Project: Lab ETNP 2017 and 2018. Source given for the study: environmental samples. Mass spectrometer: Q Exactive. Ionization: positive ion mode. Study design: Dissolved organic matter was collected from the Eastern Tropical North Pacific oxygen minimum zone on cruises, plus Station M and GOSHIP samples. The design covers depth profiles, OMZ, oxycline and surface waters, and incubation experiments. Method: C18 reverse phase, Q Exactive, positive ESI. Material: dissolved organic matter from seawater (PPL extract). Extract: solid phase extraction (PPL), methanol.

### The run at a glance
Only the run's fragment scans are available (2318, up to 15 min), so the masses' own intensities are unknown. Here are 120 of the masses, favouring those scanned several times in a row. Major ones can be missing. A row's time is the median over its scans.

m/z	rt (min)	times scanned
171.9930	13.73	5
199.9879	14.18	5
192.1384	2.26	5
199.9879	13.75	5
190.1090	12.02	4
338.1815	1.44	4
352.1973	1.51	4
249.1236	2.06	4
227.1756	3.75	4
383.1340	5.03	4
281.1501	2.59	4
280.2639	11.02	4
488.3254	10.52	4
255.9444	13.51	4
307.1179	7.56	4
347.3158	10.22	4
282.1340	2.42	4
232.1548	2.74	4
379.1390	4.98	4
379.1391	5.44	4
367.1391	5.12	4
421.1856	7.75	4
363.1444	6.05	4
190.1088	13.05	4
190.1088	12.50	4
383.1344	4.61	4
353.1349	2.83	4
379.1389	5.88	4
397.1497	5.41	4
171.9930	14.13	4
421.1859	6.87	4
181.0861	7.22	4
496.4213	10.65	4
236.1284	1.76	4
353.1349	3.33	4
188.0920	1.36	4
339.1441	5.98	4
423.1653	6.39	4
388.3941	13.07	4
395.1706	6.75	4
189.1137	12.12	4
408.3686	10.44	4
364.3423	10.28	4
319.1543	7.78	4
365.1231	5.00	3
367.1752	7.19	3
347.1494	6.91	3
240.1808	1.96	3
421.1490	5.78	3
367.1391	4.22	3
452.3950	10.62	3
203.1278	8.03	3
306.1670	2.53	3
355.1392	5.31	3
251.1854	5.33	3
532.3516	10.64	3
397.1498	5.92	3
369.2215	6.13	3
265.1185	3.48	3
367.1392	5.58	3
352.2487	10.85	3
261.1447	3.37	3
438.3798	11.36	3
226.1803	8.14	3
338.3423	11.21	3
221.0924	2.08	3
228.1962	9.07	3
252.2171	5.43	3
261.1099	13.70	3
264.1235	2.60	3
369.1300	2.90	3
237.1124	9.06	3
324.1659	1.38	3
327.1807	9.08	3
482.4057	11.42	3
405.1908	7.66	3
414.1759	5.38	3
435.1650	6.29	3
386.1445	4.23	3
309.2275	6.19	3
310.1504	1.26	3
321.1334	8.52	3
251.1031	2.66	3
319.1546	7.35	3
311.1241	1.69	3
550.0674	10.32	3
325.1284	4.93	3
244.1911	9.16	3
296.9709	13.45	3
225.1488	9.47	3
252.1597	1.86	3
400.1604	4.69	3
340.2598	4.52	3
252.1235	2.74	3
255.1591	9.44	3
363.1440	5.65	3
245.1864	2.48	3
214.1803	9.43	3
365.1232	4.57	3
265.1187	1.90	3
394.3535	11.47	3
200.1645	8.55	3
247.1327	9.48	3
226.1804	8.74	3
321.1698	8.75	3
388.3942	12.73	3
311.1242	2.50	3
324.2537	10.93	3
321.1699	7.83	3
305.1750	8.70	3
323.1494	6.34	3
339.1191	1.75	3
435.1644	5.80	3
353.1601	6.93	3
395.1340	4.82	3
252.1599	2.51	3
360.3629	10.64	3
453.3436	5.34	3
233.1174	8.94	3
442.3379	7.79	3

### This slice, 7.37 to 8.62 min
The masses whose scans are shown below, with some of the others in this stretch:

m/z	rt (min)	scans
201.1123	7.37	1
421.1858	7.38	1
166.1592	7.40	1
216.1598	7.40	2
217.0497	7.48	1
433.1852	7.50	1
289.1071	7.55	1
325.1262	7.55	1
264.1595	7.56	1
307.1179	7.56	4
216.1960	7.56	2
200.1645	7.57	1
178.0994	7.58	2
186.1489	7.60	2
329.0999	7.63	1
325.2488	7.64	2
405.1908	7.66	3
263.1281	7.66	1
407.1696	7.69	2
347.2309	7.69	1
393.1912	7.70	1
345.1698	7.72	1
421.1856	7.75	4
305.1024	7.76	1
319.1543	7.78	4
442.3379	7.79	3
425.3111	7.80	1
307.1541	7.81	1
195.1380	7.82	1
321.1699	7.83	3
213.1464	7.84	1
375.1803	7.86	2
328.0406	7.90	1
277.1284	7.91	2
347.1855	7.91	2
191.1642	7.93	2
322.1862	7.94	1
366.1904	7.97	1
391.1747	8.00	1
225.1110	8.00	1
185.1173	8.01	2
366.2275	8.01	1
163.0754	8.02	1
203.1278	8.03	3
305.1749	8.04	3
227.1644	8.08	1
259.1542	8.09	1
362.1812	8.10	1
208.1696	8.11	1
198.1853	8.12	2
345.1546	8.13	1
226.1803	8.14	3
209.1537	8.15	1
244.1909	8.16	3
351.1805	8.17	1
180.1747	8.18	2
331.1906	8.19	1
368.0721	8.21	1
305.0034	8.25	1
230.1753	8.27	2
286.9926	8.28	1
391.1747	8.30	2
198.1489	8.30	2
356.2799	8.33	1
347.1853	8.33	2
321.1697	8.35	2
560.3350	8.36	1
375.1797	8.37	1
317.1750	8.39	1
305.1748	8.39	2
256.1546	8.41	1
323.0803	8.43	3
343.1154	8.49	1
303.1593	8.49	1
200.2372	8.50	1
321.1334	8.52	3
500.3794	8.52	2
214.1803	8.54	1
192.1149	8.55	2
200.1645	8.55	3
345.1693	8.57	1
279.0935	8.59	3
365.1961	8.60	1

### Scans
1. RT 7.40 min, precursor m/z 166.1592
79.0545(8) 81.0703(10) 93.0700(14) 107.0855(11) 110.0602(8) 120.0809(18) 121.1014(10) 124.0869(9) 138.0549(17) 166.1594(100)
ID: The ion is C11H20N+. May be an in-source fragment.

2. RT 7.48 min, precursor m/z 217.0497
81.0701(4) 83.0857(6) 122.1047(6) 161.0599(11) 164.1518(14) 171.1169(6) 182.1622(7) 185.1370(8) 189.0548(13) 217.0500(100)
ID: The ion is C12H9O4+. May be an in-source fragment.

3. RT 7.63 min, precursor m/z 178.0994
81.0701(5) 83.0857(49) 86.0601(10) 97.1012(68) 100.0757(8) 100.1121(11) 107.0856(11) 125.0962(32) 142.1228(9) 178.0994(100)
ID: [M+H]+ of C8H16ClNO; best candidate, uncertain: 8-chlorooctanamide, NC(=O)CCCCCCCCl. Likely class: Fatty Acyls.
Candidates for C8H16ClNO [M+H]+, with the chance of each: 8-chlorooctanamide, NC(=O)CCCCCCCCl: 64% | none of these: 36%
Annotated peaks: m/z 81.0701 C6H9+ | m/z 83.0857 C6H11+ | m/z 86.0601 C4H8NO+ | m/z 97.1012 C7H13+ | m/z 100.0757 C5H10NO+ | m/z 100.1121 C6H14N+ | m/z 142.1228 C8H16NO+ | m/z 178.0994 C8H17ClNO+ precursor

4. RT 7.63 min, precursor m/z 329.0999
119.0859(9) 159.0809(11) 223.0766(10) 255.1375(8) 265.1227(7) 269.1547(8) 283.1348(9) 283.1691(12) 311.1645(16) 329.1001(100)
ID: Tentative composition C16H18NaO6+.
Annotated peaks: m/z 119.0859 C9H11+ | m/z 159.0809 C11H11O+ | m/z 223.0766 C15H11O2+ | m/z 329.1001 C16H18NaO6+ precursor

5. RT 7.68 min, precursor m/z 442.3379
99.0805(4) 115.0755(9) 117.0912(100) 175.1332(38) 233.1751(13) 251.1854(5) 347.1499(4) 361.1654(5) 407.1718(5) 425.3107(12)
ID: Likely PPG (7), CC(O)COC(C)COC(C)COC(C)COC(C)COC(C)COC(C)CO (C21H44O8, [M+NH4]+). Likely class: Organooxygen compounds.
Candidates for C21H44O8 [M+NH4]+, with the chance of each: PPG (7), CC(O)COC(C)COC(C)COC(C)COC(C)COC(C)COC(C)CO: 72% | CC(O)COCC(C)OCC(C)OCC(C)OCC(C)OCC(C)OCC(C)O: 4% | none of these: 24%
Annotated peaks: m/z 99.0805 C6H11O+ | m/z 115.0755 C6H11O2+ | m/z 117.0912 C6H13O2+ | m/z 175.1332 C9H19O3+ | m/z 233.1751 C12H25O4+ | m/z 251.1854 C12H27O5+ | m/z 425.3107 C21H45O8+

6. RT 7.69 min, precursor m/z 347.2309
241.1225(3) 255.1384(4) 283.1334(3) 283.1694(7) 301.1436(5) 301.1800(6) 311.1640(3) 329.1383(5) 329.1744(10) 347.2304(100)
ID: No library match. Formula: undetermined.

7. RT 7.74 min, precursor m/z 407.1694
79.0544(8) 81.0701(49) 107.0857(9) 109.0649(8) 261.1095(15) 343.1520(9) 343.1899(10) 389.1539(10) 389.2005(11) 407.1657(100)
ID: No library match. Formula: undetermined. By mass alone: 109.0649 C7H9O+, 107.0857 C8H11+, 81.0701 C6H9+, 79.0544 C6H7+.

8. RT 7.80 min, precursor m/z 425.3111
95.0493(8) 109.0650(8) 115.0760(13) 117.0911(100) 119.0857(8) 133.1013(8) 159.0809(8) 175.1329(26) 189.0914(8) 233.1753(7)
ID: Elutes with scan 5, and the two masses fit one molecule, C21H44O8, as [M+NH4]+ there and [M+H]+ here. [M+H]+ of C21H44O8; probably PPG (7), CC(O)COC(C)COC(C)COC(C)COC(C)COC(C)COC(C)CO or a near isomer. Likely class: Organooxygen compounds.
Candidates for C21H44O8 [M+H]+, with the chance of each: PPG (7), CC(O)COC(C)COC(C)COC(C)COC(C)COC(C)COC(C)CO: 28% | CC(O)COCC(C)OCC(C)OCC(C)OCC(C)OCC(C)OCC(C)O: 5% | OCCCOCCCOCCCOCCCOCCCOCCCOCCCO: 4% | none of these: 63%
Annotated peaks: m/z 95.0493 C6H7O+ | m/z 109.0650 C7H9O+ | m/z 115.0760 C6H11O2+ | m/z 117.0911 C6H13O2+ | m/z 119.0857 C9H11+ | m/z 133.1013 C10H13+ | m/z 159.0809 C11H11O+ | m/z 175.1329 C9H19O3+ | m/z 189.0914 C12H13O2+ | m/z 233.1753 C12H25O4+

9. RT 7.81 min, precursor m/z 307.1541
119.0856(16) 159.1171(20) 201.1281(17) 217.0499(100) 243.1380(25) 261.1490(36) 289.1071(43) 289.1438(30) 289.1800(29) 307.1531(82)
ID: Likely formula C17H22O5 ([M+H]+, ion C17H23O5+).
Candidates for C17H22O5 [M+H]+, with the chance of each: Tenulin, CC1CC2OC(=O)C3(C)C2C(OC3(C)O)C2(C)C(=O)C=CC12: 18% | Arnicolide A, CC(=O)OC1C2C(CC(C)C3C=CC(=O)C31C)OC(=O)C2C: 8% | none of these: 74%
Annotated peaks: m/z 119.0856 C9H11+ | m/z 159.1171 C12H15+ | m/z 201.1281 C14H17O+ | m/z 243.1380 C16H19O2+ | m/z 261.1490 C16H21O3+ | m/z 289.1438 C17H21O4+ | m/z 307.1531 C17H23O5+ precursor

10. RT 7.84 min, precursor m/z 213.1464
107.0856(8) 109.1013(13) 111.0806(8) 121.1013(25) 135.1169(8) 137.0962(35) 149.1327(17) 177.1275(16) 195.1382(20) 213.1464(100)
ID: Tentative composition C10H22NaO3+. This ion alone may not settle the call.

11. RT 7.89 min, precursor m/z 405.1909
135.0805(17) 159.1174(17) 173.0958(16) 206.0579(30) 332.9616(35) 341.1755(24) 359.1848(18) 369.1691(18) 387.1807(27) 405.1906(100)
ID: Likely formula C22H28O7 ([M+H]+, ion C22H29O7+).
Annotated peaks: m/z 135.0805 C9H11O+ | m/z 159.1174 C12H15+ | m/z 173.0958 C12H13O+ | m/z 206.0579 C11H10O4+• | m/z 341.1755 C21H25O4+ | m/z 359.1848 C21H27O5+ | m/z 369.1691 C22H25O5+ | m/z 387.1807 C22H27O6+ | m/z 405.1906 C22H29O7+ precursor

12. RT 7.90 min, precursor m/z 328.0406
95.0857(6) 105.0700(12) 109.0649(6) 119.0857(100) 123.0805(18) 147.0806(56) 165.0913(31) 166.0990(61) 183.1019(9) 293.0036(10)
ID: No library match. Tentative formulas, best first: C14H15ClNO4S+, score 0.37. By mass alone: 123.0805 C8H11O+, 119.0857 C9H11+, 109.0649 C7H9O+, 105.0700 C8H9+, 95.0857 C7H11+.

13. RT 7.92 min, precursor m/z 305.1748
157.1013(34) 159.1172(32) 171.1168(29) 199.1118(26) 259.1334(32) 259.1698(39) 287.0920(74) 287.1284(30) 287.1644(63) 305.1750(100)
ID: The ion is C18H25O4+.
Annotated peaks: m/z 157.1013 C12H13+ | m/z 159.1172 C12H15+ | m/z 171.1168 C13H15+ | m/z 199.1118 C14H15O+ | m/z 259.1334 C16H19O3+ | m/z 259.1698 C17H23O2+ | m/z 287.1644 C18H23O3+ | m/z 305.1750 C18H25O4+ precursor

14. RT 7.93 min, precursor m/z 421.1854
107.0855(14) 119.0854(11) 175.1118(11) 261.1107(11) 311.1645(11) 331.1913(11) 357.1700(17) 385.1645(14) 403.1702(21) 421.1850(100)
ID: Likely formula C22H28O8 ([M+H]+, ion C22H29O8+).
Annotated peaks: m/z 107.0855 C8H11+ | m/z 119.0854 C9H11+ | m/z 175.1118 C12H15O+ | m/z 311.1645 C20H23O3+ | m/z 331.1913 C20H27O4+ | m/z 357.1700 C21H25O5+ | m/z 385.1645 C22H25O6+ | m/z 421.1850 C22H29O8+ precursor

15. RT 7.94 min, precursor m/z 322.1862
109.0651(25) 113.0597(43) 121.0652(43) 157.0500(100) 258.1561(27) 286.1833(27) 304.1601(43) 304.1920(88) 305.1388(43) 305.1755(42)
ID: Tentative composition C14H28NO7+. This ion alone may not settle the call.
Annotated peaks: m/z 109.0651 C7H9O+ | m/z 113.0597 C6H9O2+ | m/z 121.0652 C8H9O+ | m/z 157.0500 C7H9O4+

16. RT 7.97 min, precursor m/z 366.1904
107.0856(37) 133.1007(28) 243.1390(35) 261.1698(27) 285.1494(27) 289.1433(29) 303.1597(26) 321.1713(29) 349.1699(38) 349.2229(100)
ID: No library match. Formula: undetermined. By mass alone: 107.0856 C8H11+.

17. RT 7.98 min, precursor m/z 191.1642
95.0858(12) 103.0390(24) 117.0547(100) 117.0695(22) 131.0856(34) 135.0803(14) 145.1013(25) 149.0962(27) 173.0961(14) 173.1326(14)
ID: Tentative composition C10H23O3+. This scan alone may not settle the call. Some main peaks are unassigned, so the spectrum may be mixed.

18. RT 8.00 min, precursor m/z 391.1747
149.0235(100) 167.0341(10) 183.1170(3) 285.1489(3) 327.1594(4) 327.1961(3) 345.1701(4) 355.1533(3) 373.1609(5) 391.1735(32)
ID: Likely formula C21H26O7 ([M+H]+, ion C21H27O7+).
Annotated peaks: m/z 149.0235 C8H5O3+ | m/z 167.0341 C8H7O4+ | m/z 327.1594 C20H23O4+ | m/z 345.1701 C20H25O5+ | m/z 391.1735 C21H27O7+ precursor

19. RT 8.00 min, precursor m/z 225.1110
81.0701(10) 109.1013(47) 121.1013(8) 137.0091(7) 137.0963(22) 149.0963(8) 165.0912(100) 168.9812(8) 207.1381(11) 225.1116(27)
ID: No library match. Formula: undetermined. By mass alone: 149.0963 C10H13O+, 137.0963 C9H13O+, 121.1013 C9H13+, 109.1013 C8H13+, 81.0701 C6H9+.

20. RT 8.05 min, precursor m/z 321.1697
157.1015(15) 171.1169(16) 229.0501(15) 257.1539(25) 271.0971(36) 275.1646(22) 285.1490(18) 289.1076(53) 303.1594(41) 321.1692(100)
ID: The ion is C18H25O5+.
Annotated peaks: m/z 157.1015 C12H13+ | m/z 171.1169 C13H15+ | m/z 257.1539 C17H21O2+ | m/z 275.1646 C17H23O3+ | m/z 285.1490 C18H21O3+ | m/z 303.1594 C18H23O4+ | m/z 321.1692 C18H25O5+ precursor

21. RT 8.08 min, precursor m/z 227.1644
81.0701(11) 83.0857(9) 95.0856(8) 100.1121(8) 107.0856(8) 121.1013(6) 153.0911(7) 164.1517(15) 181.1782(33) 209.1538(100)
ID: Likely formula C13H22O3 ([M+H]+, ion C13H23O3+).
Candidates for C13H24O4 [M+H-H2O]+, with the chance of each: Brassylic acid, O=C(O)CCCCCCCCCCCC(=O)O: 10% | none of these: 90%
Annotated peaks: m/z 81.0701 C6H9+ | m/z 83.0857 C6H11+ | m/z 95.0856 C7H11+ | m/z 107.0856 C8H11+ | m/z 121.1013 C9H13+ | m/z 153.0911 C9H13O2+ | m/z 209.1538 C13H21O2+

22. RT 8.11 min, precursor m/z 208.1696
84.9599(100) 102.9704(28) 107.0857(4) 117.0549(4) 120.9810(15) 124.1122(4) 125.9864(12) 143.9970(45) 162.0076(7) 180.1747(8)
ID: Tentative composition C13H22NO+. This ion alone may not settle the call. Some main peaks are unassigned, so the spectrum may be mixed.

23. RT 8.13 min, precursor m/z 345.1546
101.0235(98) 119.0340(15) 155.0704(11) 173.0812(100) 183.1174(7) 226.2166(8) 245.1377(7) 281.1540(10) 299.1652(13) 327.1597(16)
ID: Tentative composition C16H25O8+.
Annotated peaks: m/z 101.0235 C4H5O3+ | m/z 119.0340 C4H7O4+ | m/z 155.0704 C8H11O3+ | m/z 173.0812 C8H13O4+ | m/z 183.1174 C14H15+ | m/z 245.1377 C12H21O5+

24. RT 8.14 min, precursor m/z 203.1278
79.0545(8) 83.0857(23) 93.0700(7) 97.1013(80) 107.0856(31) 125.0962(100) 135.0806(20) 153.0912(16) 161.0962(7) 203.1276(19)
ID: Tentatively COC(=O)CCCCCCCC(=O)O or a related isomer (C10H18O4, [M+H]+).
Candidates for C10H18O4 [M+H]+, with the chance of each: COC(=O)CCCCCCCC(=O)O: 38% | Sebacic acid, O=C(O)CCCCCCCCC(=O)O: 9% | none of these: 53%
Annotated peaks: m/z 79.0545 C6H7+ | m/z 83.0857 C6H11+ | m/z 93.0700 C7H9+ | m/z 97.1013 C7H13+ | m/z 107.0856 C8H11+ | m/z 125.0962 C8H13O+ | m/z 135.0806 C9H11O+ | m/z 153.0912 C9H13O2+ | m/z 203.1276 C10H19O4+ precursor

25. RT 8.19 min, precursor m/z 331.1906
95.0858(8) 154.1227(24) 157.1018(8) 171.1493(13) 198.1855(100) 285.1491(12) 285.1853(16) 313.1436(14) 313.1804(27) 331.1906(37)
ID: The ion is C20H27O4+. Some main peaks are unassigned, so the spectrum may be mixed.

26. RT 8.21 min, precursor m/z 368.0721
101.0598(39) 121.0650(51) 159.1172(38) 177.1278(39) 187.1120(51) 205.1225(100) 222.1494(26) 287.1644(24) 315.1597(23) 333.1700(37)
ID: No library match. Formula: undetermined. By mass alone: 159.1172 C12H15+, 121.0650 C8H9O+, 101.0598 C5H9O2+.

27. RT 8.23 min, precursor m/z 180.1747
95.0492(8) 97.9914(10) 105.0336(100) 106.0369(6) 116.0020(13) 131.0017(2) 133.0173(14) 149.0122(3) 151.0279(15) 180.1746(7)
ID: Tentative composition C12H22N+. This scan alone may not settle the call. Some main peaks are unassigned, so the spectrum may be mixed.

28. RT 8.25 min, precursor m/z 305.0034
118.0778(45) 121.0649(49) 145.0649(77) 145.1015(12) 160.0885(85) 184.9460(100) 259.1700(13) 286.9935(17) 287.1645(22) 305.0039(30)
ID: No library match. Formula: undetermined. Precursor loses H2O to 286.9935.

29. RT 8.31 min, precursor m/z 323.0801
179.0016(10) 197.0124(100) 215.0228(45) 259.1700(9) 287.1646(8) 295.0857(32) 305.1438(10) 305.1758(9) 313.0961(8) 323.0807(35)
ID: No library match. Tentative formulas, best first: C12H19O8S+, score 0.11. Precursor loses CO to 295.0857.

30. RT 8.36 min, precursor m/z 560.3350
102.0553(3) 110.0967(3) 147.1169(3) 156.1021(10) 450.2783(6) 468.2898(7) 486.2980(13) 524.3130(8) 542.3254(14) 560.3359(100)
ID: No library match. Tentative formulas, best first: C28H51NO8P+, score 0.83; C33H47NNaO5+, score 0.11. Top candidate: [M+H]+ of C28H50NO8P. If C28H51NO8P+: assigned ions: 542.3254 C28H49NO7P+, 524.3130 C28H47NO6P+, 486.2980 C25H45NO6P+, 450.2783 C25H41NO4P+, 156.1021 C8H14NO2+, 147.1169 C11H15+, 110.0967 C7H12N+, 102.0553 C4H8NO2+. Precursor loses H2O to 542.3254, 2 H2O to 524.3130.

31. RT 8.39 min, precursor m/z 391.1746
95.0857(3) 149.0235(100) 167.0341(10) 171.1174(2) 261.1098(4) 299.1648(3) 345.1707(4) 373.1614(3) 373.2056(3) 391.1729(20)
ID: Likely formula C21H26O7 ([M+H]+, ion C21H27O7+).
Annotated peaks: m/z 149.0235 C8H5O3+ | m/z 167.0341 C8H7O4+ | m/z 391.1729 C21H27O7+ precursor

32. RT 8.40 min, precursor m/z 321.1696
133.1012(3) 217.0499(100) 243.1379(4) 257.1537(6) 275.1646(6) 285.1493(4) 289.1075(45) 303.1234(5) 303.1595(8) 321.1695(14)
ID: Likely formula C18H24O5 ([M+H]+, ion C18H25O5+). Some main peaks are unassigned, so the spectrum may be mixed.

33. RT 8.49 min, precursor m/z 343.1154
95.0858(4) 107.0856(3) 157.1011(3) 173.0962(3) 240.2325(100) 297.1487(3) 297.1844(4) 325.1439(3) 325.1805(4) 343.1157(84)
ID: The ion is C17H20NaO6+. This ion alone may not settle the call.

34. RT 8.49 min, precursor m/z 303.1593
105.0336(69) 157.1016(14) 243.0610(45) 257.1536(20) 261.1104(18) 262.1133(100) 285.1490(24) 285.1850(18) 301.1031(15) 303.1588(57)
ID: The ion is C18H23O4+.

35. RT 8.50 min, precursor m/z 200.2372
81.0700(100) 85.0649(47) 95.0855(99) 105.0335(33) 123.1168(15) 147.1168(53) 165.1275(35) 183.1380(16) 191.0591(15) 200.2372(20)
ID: Tentative composition C13H30N+. Some main peaks are unassigned, so the spectrum may be mixed.

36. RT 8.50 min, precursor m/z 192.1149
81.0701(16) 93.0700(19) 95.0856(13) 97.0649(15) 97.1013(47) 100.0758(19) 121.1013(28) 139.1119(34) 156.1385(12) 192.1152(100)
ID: Likely formula C9H18ClNO ([M+H]+, ion C9H19ClNO+).
Candidates for C9H18ClNO [M+H]+, with the chance of each: 9-chlorononanamide, NC(=O)CCCCCCCCCl: 44% | none of these: 56%
Annotated peaks: m/z 81.0701 C6H9+ | m/z 93.0700 C7H9+ | m/z 95.0856 C7H11+ | m/z 97.0649 C6H9O+ | m/z 97.1013 C7H13+ | m/z 100.0758 C5H10NO+ | m/z 156.1385 C9H18NO+ | m/z 192.1152 C9H19ClNO+ precursor

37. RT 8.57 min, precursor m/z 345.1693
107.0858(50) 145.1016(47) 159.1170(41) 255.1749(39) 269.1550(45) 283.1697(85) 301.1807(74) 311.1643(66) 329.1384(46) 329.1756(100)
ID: Tentative composition C20H25O5+.
Annotated peaks: m/z 107.0858 C8H11+ | m/z 145.1016 C11H13+ | m/z 159.1170 C12H15+ | m/z 255.1749 C18H23O+ | m/z 269.1550 C18H21O2+ | m/z 283.1697 C19H23O2+ | m/z 301.1807 C19H25O3+ | m/z 329.1384 C19H21O5+

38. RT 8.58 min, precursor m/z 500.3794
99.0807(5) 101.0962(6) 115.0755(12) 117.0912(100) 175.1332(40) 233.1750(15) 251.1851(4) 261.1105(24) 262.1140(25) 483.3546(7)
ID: Likely PPG (8), CC(O)COC(C)COC(C)COC(C)COC(C)COC(C)COC(C)COC(C)CO (C24H50O9, [M+NH4]+). Likely class: Organooxygen compounds.
Candidates for C24H50O9 [M+NH4]+, with the chance of each: PPG (8), CC(O)COC(C)COC(C)COC(C)COC(C)COC(C)COC(C)COC(C)CO: 74% | OCCCOCCCOCCCOCCCOCCCOCCCOCCCOCCCO: 5% | CC(O)COC(C)COC(C)COC(C)COCC(C)OCC(C)OCC(C)OCC(C)O: 4% | none of these: 17%
Annotated peaks: m/z 99.0807 C6H11O+ | m/z 101.0962 C6H13O+ | m/z 115.0755 C6H11O2+ | m/z 117.0912 C6H13O2+ | m/z 175.1332 C9H19O3+ | m/z 233.1750 C12H25O4+ | m/z 251.1851 C12H27O5+ | m/z 483.3546 C24H51O9+

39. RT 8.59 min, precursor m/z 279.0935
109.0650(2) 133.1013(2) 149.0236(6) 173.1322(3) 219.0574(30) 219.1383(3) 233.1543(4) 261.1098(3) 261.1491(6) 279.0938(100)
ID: The ion is C18H16OP+.

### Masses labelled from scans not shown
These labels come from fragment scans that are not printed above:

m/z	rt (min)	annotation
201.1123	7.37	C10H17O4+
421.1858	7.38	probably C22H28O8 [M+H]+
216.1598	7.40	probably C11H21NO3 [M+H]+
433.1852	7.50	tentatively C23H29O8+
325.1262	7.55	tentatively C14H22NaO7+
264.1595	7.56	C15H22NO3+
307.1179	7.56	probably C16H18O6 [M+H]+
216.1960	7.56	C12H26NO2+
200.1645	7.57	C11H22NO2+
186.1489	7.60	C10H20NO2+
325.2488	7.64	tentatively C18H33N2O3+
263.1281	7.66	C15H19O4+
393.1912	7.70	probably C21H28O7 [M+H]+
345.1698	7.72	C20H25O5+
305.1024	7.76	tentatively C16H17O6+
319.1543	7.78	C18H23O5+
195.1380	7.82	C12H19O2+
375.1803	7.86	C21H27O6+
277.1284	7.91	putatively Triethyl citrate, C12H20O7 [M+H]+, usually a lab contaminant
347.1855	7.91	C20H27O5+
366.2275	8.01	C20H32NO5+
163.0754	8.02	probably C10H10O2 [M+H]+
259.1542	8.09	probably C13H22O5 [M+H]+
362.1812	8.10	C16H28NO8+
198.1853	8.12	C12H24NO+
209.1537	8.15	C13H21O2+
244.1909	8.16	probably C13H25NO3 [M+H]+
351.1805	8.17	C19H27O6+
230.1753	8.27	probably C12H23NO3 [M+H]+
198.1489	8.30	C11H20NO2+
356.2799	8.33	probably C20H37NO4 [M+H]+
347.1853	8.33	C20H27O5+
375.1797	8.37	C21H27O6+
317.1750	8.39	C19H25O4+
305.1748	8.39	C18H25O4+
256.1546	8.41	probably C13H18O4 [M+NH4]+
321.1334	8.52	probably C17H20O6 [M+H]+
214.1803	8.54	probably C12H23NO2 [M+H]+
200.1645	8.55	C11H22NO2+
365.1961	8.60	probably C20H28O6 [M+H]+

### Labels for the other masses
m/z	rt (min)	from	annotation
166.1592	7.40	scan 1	probably C11H20N+
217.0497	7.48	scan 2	probably C12H9O4+
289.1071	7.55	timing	probably [M+H-H2O]+ of the molecule that gives 307.1179 (C16H18O6)
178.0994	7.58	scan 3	tentatively 8-chlorooctanamide, C8H16ClNO [M+H]+
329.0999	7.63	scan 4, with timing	probably [M+Na]+ of the molecule that gives 307.1179 (C16H18O6)
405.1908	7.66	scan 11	probably C22H28O7 [M+H]+
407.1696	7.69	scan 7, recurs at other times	unlabelled (perhaps background, or a peak's tail)
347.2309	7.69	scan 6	unlabelled
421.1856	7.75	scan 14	probably C22H28O8 [M+H]+
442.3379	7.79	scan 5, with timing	probably [M+NH4]+ of the molecule that gives 425.3111 (likely PPG (7) or an isomer), usually a lab contaminant
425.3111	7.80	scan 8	likely PPG (7) or an isomer, C21H44O8 [M+H]+, usually a lab contaminant
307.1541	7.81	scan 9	probably C17H22O5 [M+H]+
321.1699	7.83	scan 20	C18H25O5+
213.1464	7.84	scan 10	tentatively C10H22NaO3+
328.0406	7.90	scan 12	unlabelled
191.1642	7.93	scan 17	tentatively C10H23O3+ (the spectrum may be mixed)
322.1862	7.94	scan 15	tentatively C14H28NO7+
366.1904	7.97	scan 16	unlabelled
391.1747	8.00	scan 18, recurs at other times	probably C21H26O7 [M+H]+ (perhaps background, or a peak's tail)
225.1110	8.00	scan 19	unlabelled
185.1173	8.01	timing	probably [M+H-H2O]+ of the molecule that gives 203.1278 (tentatively COC(=O)CCCCCCCC(=O)O or an isomer)
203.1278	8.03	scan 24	tentatively COC(=O)CCCCCCCC(=O)O or an isomer, C10H18O4 [M+H]+
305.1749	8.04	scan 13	C18H25O4+
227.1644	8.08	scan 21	probably C13H22O3 [M+H]+
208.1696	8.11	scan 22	tentatively C13H22NO+ (the spectrum may be mixed)
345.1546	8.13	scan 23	tentatively C16H25O8+
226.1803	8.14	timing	probably [M+H-H2O]+ of the molecule that gives 244.1909 (C13H25NO3)
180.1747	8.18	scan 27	tentatively C12H22N+ (the spectrum may be mixed)
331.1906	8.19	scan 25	probably C20H27O4+ (the spectrum may be mixed)
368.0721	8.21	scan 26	unlabelled
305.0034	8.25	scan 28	unlabelled
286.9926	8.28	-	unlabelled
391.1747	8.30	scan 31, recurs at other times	probably C21H26O7 [M+H]+ (perhaps background, or a peak's tail)
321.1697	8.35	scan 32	probably C18H24O5 [M+H]+ (the spectrum may be mixed)
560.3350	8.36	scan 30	unlabelled
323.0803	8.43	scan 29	unlabelled
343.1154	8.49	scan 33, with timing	probably [M+Na]+ of the molecule that gives 321.1334 (C17H20O6)
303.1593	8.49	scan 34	probably C18H23O4+
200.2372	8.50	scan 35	tentatively C13H30N+ (the spectrum may be mixed)
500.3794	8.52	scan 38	likely PPG (8), C24H50O9 [M+NH4]+, usually a lab contaminant
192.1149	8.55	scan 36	probably C9H18ClNO [M+H]+
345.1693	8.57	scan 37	tentatively C20H25O5+
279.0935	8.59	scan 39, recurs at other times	probably C18H16OP+ (perhaps background, or a peak's tail)

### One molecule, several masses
- At 7.56 min, 3 masses probably come from one molecule, C16H18O6: 307.1179 [M+H]+, 329.0999 [M+Na]+ and 289.1071 [M+H-H2O]+.
- At 7.80 min, 2 masses probably come from one molecule, likely PPG (7) or an isomer (C21H44O8), usually a lab contaminant: 425.3111 [M+H]+ and 442.3379 [M+NH4]+.
- At 8.03 min, 2 masses probably come from one molecule, tentatively COC(=O)CCCCCCCC(=O)O or an isomer (C10H18O4): 203.1278 [M+H]+ and 185.1173 [M+H-H2O]+.
- At 8.16 min, 2 masses probably come from one molecule, C13H25NO3: 244.1909 [M+H]+ and 226.1803 [M+H-H2O]+.
- At 8.52 min, 2 masses probably come from one molecule, C17H20O6: 321.1334 [M+H]+ and 343.1154 [M+Na]+.